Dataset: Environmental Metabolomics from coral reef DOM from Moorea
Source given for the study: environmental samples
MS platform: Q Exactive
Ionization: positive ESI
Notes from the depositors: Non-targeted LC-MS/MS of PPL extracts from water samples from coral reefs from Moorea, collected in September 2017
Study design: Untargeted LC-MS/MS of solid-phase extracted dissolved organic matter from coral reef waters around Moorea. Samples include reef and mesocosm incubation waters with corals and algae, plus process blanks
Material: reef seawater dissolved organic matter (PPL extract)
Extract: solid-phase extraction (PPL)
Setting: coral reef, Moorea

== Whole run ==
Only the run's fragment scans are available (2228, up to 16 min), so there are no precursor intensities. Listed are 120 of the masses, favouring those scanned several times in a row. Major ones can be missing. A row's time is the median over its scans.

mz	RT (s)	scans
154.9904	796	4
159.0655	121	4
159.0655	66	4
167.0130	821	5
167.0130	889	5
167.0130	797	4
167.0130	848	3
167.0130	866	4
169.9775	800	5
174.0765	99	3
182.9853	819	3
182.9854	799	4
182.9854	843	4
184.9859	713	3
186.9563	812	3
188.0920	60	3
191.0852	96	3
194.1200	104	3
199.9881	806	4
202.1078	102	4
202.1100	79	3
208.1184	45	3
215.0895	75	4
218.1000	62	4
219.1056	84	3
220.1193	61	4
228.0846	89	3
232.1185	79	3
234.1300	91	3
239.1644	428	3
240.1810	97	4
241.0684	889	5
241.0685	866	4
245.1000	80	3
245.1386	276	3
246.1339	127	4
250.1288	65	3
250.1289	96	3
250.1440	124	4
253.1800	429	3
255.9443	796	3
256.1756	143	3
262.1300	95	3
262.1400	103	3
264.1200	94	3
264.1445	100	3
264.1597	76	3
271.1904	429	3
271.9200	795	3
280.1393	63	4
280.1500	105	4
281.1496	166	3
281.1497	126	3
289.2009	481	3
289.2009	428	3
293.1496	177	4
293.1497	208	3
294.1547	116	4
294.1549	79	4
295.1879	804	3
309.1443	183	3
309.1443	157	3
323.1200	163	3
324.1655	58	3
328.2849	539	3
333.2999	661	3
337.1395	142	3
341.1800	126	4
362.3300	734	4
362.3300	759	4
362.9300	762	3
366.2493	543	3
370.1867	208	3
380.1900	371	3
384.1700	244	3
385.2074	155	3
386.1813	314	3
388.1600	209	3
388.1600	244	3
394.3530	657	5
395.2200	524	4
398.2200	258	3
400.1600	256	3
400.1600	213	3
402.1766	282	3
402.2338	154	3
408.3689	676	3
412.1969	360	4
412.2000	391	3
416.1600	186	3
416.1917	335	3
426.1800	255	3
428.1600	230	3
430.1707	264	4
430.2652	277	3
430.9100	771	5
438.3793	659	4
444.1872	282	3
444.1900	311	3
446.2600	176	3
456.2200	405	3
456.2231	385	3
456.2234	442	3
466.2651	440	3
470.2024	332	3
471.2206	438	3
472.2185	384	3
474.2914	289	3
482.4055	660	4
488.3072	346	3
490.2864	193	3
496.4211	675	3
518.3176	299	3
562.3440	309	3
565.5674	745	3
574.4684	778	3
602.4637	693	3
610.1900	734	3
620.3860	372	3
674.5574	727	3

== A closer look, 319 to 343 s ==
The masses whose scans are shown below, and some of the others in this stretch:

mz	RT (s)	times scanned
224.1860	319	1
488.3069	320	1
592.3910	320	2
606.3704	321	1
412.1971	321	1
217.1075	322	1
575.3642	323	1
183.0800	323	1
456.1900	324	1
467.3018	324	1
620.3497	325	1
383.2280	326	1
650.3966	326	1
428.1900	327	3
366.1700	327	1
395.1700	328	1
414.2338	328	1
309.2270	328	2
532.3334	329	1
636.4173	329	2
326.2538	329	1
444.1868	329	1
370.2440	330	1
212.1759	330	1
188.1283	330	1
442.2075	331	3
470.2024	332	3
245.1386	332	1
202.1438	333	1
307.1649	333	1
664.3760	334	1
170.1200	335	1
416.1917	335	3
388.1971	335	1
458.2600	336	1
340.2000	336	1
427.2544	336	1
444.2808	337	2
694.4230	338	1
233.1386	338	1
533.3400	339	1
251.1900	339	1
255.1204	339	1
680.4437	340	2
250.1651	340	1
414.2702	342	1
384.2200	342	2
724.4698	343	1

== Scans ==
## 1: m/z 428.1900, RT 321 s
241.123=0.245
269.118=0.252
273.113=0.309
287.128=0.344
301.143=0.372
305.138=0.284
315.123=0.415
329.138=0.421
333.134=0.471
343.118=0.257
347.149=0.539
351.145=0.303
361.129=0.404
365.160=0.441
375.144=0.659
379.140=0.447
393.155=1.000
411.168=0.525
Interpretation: Ion C20H30NO9+, likely [M+NH4]+ of C20H26O9; structure open.
Annotated peaks:
269.118 = C17H17O3+
287.128 = C17H19O4+
301.143 = C18H21O4+
305.138 = C17H21O5+
315.123 = C18H19O5+
329.138 = C19H21O5+
333.134 = C18H21O6+
343.118 = C19H19O6+
347.149 = C19H23O6+
351.145 = C18H23O7+
361.129 = C19H21O7+
365.160 = C19H25O7+
375.144 = C20H23O7+
379.140 = C19H23O8+
393.155 = C20H25O8+

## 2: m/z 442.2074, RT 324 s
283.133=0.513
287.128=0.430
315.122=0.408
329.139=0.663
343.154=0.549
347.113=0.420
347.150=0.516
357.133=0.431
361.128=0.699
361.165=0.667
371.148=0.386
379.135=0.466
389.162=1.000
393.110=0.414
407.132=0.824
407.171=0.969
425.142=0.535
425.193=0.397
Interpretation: Ion C21H32NO9+, likely [M+NH4]+ of C21H28O9; structure open.
Annotated peaks:
283.133 = C18H19O3+
315.122 = C18H19O5+
329.139 = C19H21O5+
343.154 = C20H23O5+
347.113 = C18H19O7+
347.150 = C19H23O6+
357.133 = C20H21O6+
361.128 = C19H21O7+
361.165 = C20H25O6+
371.148 = C21H23O6+
407.171 = C21H27O8+

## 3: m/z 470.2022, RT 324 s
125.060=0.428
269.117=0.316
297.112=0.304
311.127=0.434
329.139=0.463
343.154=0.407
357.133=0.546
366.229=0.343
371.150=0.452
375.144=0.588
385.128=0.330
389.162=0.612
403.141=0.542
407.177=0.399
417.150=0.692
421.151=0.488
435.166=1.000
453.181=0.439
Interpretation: Composition C22H32NO10+; not identified further.
Annotated peaks:
125.060 = C7H9O2+
311.127 = C19H19O4+
329.139 = C19H21O5+
343.154 = C20H23O5+
357.133 = C20H21O6+
371.150 = C21H23O6+
375.144 = C20H23O7+
385.128 = C21H21O7+
403.141 = C21H23O8+
407.177 = C17H29NO10+•
421.151 = C21H25O9+
435.166 = C22H27O9+

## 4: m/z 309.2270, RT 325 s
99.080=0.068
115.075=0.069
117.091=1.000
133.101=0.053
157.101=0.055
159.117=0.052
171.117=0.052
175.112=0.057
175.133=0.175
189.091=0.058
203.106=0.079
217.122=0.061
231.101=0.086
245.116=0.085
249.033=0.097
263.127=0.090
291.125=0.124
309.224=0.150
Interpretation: Tentatively PPG (5), CC(O)COC(C)COC(C)COC(C)COC(C)CO or a related isomer (C15H32O6, [M+H]+).
Annotated peaks:
99.080 = C6H11O+
115.075 = C6H11O2+
117.091 = C6H13O2+
133.101 = C10H13+
157.101 = C12H13+
159.117 = C12H15+
175.133 = C9H19O3+
309.224 = precursor

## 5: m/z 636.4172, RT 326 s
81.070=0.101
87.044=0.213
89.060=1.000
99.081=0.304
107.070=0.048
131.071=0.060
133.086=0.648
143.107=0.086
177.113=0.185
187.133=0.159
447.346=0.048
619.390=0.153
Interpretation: Ion C28H62NO14+, likely [M+NH4]+ of C28H58O14; structure open.
Annotated peaks:
81.070 = C6H9+
87.044 = C4H7O2+
89.060 = C4H9O2+
99.081 = C6H11O+
107.070 = C4H11O3+
131.071 = C6H11O3+
133.086 = C6H13O3+
143.107 = C8H15O2+
177.113 = C8H17O4+
187.133 = C10H19O3+
619.390 = C28H59O14+

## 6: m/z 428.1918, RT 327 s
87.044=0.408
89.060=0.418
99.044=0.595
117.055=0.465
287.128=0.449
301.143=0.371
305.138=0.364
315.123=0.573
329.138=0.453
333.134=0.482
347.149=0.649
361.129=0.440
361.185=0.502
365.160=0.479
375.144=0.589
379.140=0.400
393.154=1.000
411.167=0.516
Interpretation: Ion C20H30NO9+, likely [M+NH4]+ of C20H26O9; structure open.
Annotated peaks:
87.044 = C4H7O2+
89.060 = C4H9O2+
99.044 = C5H7O2+
117.055 = C5H9O3+
287.128 = C17H19O4+
301.143 = C18H21O4+
305.138 = C17H21O5+
315.123 = C18H19O5+
329.138 = C19H21O5+
333.134 = C18H21O6+
347.149 = C19H23O6+
361.129 = C19H21O7+
361.185 = C17H29O8+
365.160 = C19H25O7+
375.144 = C20H23O7+
379.140 = C19H23O8+
393.154 = C20H25O8+
411.167 = C20H27O9+

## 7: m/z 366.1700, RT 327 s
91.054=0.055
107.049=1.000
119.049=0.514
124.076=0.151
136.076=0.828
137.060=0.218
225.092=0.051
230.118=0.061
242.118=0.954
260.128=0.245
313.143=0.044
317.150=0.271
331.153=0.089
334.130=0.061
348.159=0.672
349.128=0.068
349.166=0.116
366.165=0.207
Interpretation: Composition C22H24NO4+; not identified further.
Annotated peaks:
91.054 = C7H7+
107.049 = C7H7O+
119.049 = C8H7O+
124.076 = C7H10NO+
136.076 = C8H10NO+
137.060 = C8H9O2+
225.092 = C15H13O2+
230.118 = C14H16NO2+
242.118 = C15H16NO2+
260.128 = C15H18NO3+
313.143 = C19H21O4+
348.159 = C22H22NO3+

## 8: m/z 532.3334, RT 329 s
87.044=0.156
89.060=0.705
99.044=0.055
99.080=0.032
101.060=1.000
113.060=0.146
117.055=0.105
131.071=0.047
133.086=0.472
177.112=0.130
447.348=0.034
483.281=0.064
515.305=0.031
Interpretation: Ion C23H50NO12+, likely [M+NH4]+ of C23H46O12; structure open.
Annotated peaks:
87.044 = C4H7O2+
89.060 = C4H9O2+
99.044 = C5H7O2+
101.060 = C5H9O2+
113.060 = C6H9O2+
117.055 = C5H9O3+
131.071 = C6H11O3+
133.086 = C6H13O3+
177.112 = C8H17O4+
483.281 = C22H43O11+
Candidates for C23H46O12 [M+NH4]+, with the chance of each:
4% COC(=O)CCCOCCOCCOCCOCCOCCOCCOCCOCCOCCO (in silico)
4% CCOC(=O)CCOCCOCCOCCOCCOCCOCCOCCOCCOCCO
3% OCCOCCOCCOCCOCCOCCOCCOCCOCCOCCOCC1CO1
89% none of these

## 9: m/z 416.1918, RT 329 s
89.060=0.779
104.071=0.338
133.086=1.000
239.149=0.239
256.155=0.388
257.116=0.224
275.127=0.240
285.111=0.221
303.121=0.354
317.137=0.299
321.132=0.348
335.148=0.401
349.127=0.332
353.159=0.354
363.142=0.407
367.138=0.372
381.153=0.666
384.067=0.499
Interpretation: Composition C19H30NO9+; not identified further.

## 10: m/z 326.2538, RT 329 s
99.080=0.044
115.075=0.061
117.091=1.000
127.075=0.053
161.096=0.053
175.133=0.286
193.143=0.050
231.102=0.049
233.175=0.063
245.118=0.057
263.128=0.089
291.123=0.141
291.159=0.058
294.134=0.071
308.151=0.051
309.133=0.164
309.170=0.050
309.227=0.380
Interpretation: Appears at about the same time as scan 4, and together they fit one molecule, C15H32O6, as [M+H]+ there and [M+NH4]+ here. The ion is then C15H36NO6+.
Annotated peaks:
99.080 = C6H11O+
115.075 = C6H11O2+
117.091 = C6H13O2+
127.075 = C7H11O2+
161.096 = C11H13O+
175.133 = C9H19O3+
193.143 = C9H21O4+
233.175 = C12H25O4+
309.227 = C15H33O6+

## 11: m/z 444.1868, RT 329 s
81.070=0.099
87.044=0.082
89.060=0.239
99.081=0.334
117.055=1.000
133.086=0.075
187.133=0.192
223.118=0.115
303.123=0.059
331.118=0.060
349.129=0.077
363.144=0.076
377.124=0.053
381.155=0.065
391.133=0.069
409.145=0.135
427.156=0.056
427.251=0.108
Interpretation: Ion C20H30NO10+, likely [M+NH4]+ of C20H26O10; structure open.
Annotated peaks:
81.070 = C6H9+
87.044 = C4H7O2+
89.060 = C4H9O2+
99.081 = C6H11O+
117.055 = C5H9O3+
133.086 = C6H13O3+
187.133 = C10H19O3+
223.118 = C9H19O6+
303.123 = C17H19O5+
331.118 = C18H19O6+
349.129 = C18H21O7+
363.144 = C19H23O7+
377.124 = C19H21O8+
381.155 = C19H25O8+

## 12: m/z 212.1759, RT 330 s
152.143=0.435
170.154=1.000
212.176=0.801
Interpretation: Ion C11H22N3O+, likely [M+H]+ of C11H21N3O; structure open.
Annotated peaks:
152.143 = C10H18N+
170.154 = C10H20NO+
212.176 = precursor

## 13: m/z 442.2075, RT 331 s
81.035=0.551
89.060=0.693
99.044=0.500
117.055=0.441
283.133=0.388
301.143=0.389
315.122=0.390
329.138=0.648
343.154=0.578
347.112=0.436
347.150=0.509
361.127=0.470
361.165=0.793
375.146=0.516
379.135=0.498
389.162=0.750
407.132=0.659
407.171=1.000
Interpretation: Ion C21H32NO9+, likely [M+NH4]+ of C21H28O9; structure open.
Annotated peaks:
89.060 = C4H9O2+
99.044 = C5H7O2+
117.055 = C5H9O3+
283.133 = C18H19O3+
301.143 = C18H21O4+
315.122 = C18H19O5+
329.138 = C19H21O5+
343.154 = C20H23O5+
347.112 = C18H19O7+
347.150 = C19H23O6+
361.127 = C19H21O7+
361.165 = C20H25O6+
407.171 = C21H27O8+

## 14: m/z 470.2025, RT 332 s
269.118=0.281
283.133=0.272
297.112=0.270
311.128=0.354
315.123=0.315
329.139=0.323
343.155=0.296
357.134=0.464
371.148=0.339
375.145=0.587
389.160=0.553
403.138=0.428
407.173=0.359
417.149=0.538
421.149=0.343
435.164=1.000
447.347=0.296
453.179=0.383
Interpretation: Ion C22H32NO10+, likely [M+NH4]+ of C22H28O10; structure open.
Annotated peaks:
311.128 = C19H19O4+
329.139 = C19H21O5+
343.155 = C20H23O5+
357.134 = C20H21O6+
371.148 = C21H23O6+
375.145 = C20H23O7+
389.160 = C21H25O7+
403.138 = C21H23O8+
421.149 = C21H25O9+
435.164 = C22H27O9+

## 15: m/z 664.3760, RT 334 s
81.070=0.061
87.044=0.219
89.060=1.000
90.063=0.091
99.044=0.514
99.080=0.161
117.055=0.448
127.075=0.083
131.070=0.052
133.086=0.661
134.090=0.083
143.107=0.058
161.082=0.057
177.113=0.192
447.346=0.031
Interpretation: Ion C28H58NO16+, likely [M+NH4]+ of C28H54O16; structure open.
Annotated peaks:
81.070 = C6H9+
87.044 = C4H7O2+
89.060 = C4H9O2+
99.044 = C5H7O2+
99.080 = C6H11O+
117.055 = C5H9O3+
127.075 = C7H11O2+
131.070 = C6H11O3+
133.086 = C6H13O3+
143.107 = C8H15O2+
161.082 = C7H13O4+
177.113 = C8H17O4+
Candidates for C28H54O16 [M+NH4]+, with the chance of each:
17% O=C(O)CCOCCOCCOCCOCCOCCOCCOCCOCCOCCOCCOCCOCCC(=O)O
83% none of these

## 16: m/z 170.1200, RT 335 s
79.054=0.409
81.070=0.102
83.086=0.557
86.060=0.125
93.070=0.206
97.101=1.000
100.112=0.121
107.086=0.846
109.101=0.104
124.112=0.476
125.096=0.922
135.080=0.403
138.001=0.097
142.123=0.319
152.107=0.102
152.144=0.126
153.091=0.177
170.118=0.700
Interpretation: Ion C9H16NO2+, likely [M+H]+ of C9H15NO2; structure open.
Annotated peaks:
79.054 = C6H7+
81.070 = C6H9+
83.086 = C6H11+
86.060 = C4H8NO+
93.070 = C7H9+
97.101 = C7H13+
100.112 = C6H14N+
107.086 = C8H11+
109.101 = C8H13+
124.112 = C8H14N+
125.096 = C8H13O+
135.080 = C9H11O+
142.123 = C8H16NO+
152.107 = C9H14NO+
153.091 = C9H13O2+
170.118 = precursor

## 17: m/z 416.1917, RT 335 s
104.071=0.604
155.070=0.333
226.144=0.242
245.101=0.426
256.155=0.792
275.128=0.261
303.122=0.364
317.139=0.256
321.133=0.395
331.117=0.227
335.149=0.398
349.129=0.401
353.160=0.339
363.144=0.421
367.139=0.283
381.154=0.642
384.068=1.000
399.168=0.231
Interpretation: Tentative composition C19H30NO9+.
Annotated peaks:
104.071 = C4H10NO2+
155.070 = C8H11O3+
226.144 = C12H20NO3+
256.155 = C13H22NO4+
275.128 = C16H19O4+
303.122 = C17H19O5+
317.139 = C18H21O5+
321.133 = C17H21O6+
331.117 = C18H19O6+
335.149 = C18H23O6+
349.129 = C18H21O7+
353.160 = C18H25O7+
363.144 = C19H23O7+
367.139 = C18H23O8+
381.154 = C19H25O8+

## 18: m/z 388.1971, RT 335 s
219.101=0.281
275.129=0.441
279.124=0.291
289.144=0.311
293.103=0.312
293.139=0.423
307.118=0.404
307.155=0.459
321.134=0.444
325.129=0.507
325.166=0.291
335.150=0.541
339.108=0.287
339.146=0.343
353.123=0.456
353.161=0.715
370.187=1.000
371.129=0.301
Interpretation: Composition C18H30NO8+; not identified further.
Annotated peaks:
275.129 = C16H19O4+
279.124 = C15H19O5+
289.144 = C17H21O4+
293.103 = C15H17O6+
293.139 = C16H21O5+
307.118 = C16H19O6+
307.155 = C17H23O5+
321.134 = C17H21O6+
325.129 = C16H21O7+
325.166 = C17H25O6+
335.150 = C18H23O6+
353.161 = C18H25O7+
370.187 = C18H28NO7+

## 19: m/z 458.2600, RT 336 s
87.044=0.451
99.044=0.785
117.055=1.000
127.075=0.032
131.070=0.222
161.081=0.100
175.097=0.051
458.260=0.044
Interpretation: Ion C19H40NO11+, likely [M+NH4]+ of C19H36O11; structure open.
Annotated peaks:
87.044 = C4H7O2+
99.044 = C5H7O2+
117.055 = C5H9O3+
131.070 = C6H11O3+
161.081 = C7H13O4+
175.097 = C8H15O4+
458.260 = precursor
Candidates for C19H36O11 [M+NH4]+, with the chance of each:
22% COC(=O)CCOCCOCCOCCOCCOCCOCCOCCC(=O)O
14% COC(=O)CCOCCOCCOCCOCCOCCOCCOCC(=O)OC
64% none of these

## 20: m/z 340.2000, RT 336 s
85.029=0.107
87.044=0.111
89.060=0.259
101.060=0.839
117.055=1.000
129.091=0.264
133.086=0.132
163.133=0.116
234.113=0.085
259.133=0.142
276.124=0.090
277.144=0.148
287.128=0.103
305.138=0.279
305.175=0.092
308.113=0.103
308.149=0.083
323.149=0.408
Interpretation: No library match. Formula: undetermined. By mass alone: 163.133 C8H19O3+, 133.086 C6H13O3+, 129.091 C7H13O2+, 117.055 C5H9O3+, 101.060 C5H9O2+, 89.060 C4H9O2+, 87.044 C4H7O2+, 85.029 C4H5O2+.

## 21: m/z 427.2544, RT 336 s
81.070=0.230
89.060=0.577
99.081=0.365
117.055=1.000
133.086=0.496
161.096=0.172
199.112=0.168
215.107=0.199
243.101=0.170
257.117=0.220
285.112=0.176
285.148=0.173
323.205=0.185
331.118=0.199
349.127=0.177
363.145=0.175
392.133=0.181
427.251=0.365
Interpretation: Tentative composition C19H39O10+. Another ion of the same compound would help confirm this.
Annotated peaks:
81.070 = C6H9+
89.060 = C4H9O2+
99.081 = C6H11O+
117.055 = C5H9O3+
133.086 = C6H13O3+
161.096 = C11H13O+
199.112 = C14H15O+
215.107 = C14H15O2+
427.251 = precursor

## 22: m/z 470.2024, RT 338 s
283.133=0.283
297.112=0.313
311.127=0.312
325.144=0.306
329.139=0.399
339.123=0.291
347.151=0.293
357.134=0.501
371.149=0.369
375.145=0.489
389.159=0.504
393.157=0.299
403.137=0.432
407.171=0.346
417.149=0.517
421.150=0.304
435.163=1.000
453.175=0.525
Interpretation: Ion C22H32NO10+, likely [M+NH4]+ of C22H28O10; structure open.
Annotated peaks:
311.127 = C19H19O4+
325.144 = C20H21O4+
329.139 = C19H21O5+
339.123 = C20H19O5+
357.134 = C20H21O6+
371.149 = C21H23O6+
375.145 = C20H23O7+
389.159 = C21H25O7+
407.171 = C21H27O8+
421.150 = C21H25O9+
453.175 = C22H29O10+

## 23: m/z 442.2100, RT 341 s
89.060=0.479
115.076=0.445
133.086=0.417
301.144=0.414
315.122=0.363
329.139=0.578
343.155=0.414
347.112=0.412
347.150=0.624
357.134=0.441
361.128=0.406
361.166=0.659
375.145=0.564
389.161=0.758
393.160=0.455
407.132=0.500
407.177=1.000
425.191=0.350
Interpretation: Ion C21H32NO9+, likely [M+NH4]+ of C21H28O9; structure open.
Annotated peaks:
89.060 = C4H9O2+
115.076 = C6H11O2+
133.086 = C6H13O3+
301.144 = C18H21O4+
315.122 = C18H19O5+
329.139 = C19H21O5+
343.155 = C20H23O5+
347.112 = C18H19O7+
347.150 = C19H23O6+
357.134 = C20H21O6+
361.128 = C19H21O7+
361.166 = C20H25O6+
375.145 = C20H23O7+
389.161 = C21H25O7+

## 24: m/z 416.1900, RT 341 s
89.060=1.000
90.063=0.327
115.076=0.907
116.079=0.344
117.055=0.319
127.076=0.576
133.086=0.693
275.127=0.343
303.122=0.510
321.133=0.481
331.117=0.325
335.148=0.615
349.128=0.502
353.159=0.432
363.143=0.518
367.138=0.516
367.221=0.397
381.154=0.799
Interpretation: Ion C19H30NO9+, likely [M+NH4]+ of C19H26O9; structure open.
Annotated peaks:
89.060 = C4H9O2+
115.076 = C6H11O2+
117.055 = C5H9O3+
127.076 = C7H11O2+
133.086 = C6H13O3+
275.127 = C16H19O4+
303.122 = C17H19O5+
321.133 = C17H21O6+
331.117 = C18H19O6+
335.148 = C18H23O6+
349.128 = C18H21O7+
353.159 = C18H25O7+
363.143 = C19H23O7+
367.138 = C18H23O8+
381.154 = C19H25O8+

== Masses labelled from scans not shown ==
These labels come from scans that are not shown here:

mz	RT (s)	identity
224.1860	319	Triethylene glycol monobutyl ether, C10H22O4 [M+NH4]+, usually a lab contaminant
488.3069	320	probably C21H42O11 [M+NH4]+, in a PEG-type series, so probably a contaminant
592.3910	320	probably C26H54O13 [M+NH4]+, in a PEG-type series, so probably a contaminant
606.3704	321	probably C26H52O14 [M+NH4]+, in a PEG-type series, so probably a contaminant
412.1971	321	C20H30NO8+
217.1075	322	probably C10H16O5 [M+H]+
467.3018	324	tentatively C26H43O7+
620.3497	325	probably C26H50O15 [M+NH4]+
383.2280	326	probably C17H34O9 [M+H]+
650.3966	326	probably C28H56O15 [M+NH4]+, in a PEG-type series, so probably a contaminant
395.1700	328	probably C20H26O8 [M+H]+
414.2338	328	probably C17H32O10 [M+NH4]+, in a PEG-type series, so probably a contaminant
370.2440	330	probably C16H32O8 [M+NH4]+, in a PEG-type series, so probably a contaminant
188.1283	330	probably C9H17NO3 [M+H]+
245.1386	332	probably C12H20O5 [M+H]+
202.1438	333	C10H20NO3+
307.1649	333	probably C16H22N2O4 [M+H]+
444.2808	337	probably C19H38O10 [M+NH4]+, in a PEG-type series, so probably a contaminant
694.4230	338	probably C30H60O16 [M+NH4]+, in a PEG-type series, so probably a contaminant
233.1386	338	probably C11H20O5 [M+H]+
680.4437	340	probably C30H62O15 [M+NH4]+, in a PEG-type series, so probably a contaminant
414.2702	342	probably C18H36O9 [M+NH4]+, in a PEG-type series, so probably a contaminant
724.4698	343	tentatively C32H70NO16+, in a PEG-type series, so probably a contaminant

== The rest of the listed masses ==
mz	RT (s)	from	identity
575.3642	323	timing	probably [M+H]+ of the molecule that gives 592.3910 (C26H54O13), in a PEG-type series, so probably a contaminant
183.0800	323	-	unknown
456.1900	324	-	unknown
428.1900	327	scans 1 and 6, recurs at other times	probably C20H26O9 [M+NH4]+ (perhaps background, or a peak's tail)
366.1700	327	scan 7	C22H24NO4+
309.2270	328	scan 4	tentatively PPG (5) or an isomer, C15H32O6 [M+H]+, usually a lab contaminant
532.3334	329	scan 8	probably C23H46O12 [M+NH4]+, in a PEG-type series, so probably a contaminant
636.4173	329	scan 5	probably C28H58O14 [M+NH4]+, in a PEG-type series, so probably a contaminant
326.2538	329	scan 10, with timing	probably [M+NH4]+ of the molecule that gives 309.2270 (tentatively PPG (5) or an isomer), usually a lab contaminant
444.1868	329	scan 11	probably C20H26O10 [M+NH4]+
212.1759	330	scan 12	probably C11H21N3O [M+H]+
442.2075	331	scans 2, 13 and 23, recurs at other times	probably C21H28O9 [M+NH4]+ (perhaps background, or a peak's tail)
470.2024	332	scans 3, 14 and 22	probably C22H28O10 [M+NH4]+
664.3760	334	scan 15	probably C28H54O16 [M+NH4]+
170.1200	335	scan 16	probably C9H15NO2 [M+H]+
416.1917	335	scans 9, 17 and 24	probably C19H26O9 [M+NH4]+
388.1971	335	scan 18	C18H30NO8+
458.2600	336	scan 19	probably C19H36O11 [M+NH4]+, in a PEG-type series, so probably a contaminant
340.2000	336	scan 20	unknown
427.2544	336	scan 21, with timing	probably [M+H]+ of the molecule that gives 444.2808 (C19H38O10), in a PEG-type series, so probably a contaminant
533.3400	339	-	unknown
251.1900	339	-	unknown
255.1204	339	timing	probably [M+Na]+ of the molecule that gives 233.1386 (C11H20O5)
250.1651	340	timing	probably [M+NH4]+ of the molecule that gives 233.1386 (C11H20O5)
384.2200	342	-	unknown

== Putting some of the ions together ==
- At 320 s, 2 masses probably come from one molecule, C26H54O13, in a PEG-type series, so probably a contaminant: 592.3910 [M+NH4]+ and 575.3642 [M+H]+.
- At 328 s, 2 masses probably come from one molecule, tentatively PPG (5) or an isomer (C15H32O6), usually a lab contaminant: 309.2270 [M+H]+ and 326.2538 [M+NH4]+.
- At 337 s, 2 masses probably come from one molecule, C19H38O10, in a PEG-type series, so probably a contaminant: 444.2808 [M+NH4]+ and 427.2544 [M+H]+.
- At 338 s, 3 masses probably come from one molecule, C11H20O5: 233.1386 [M+H]+, 255.1204 [M+Na]+ and 250.1651 [M+NH4]+.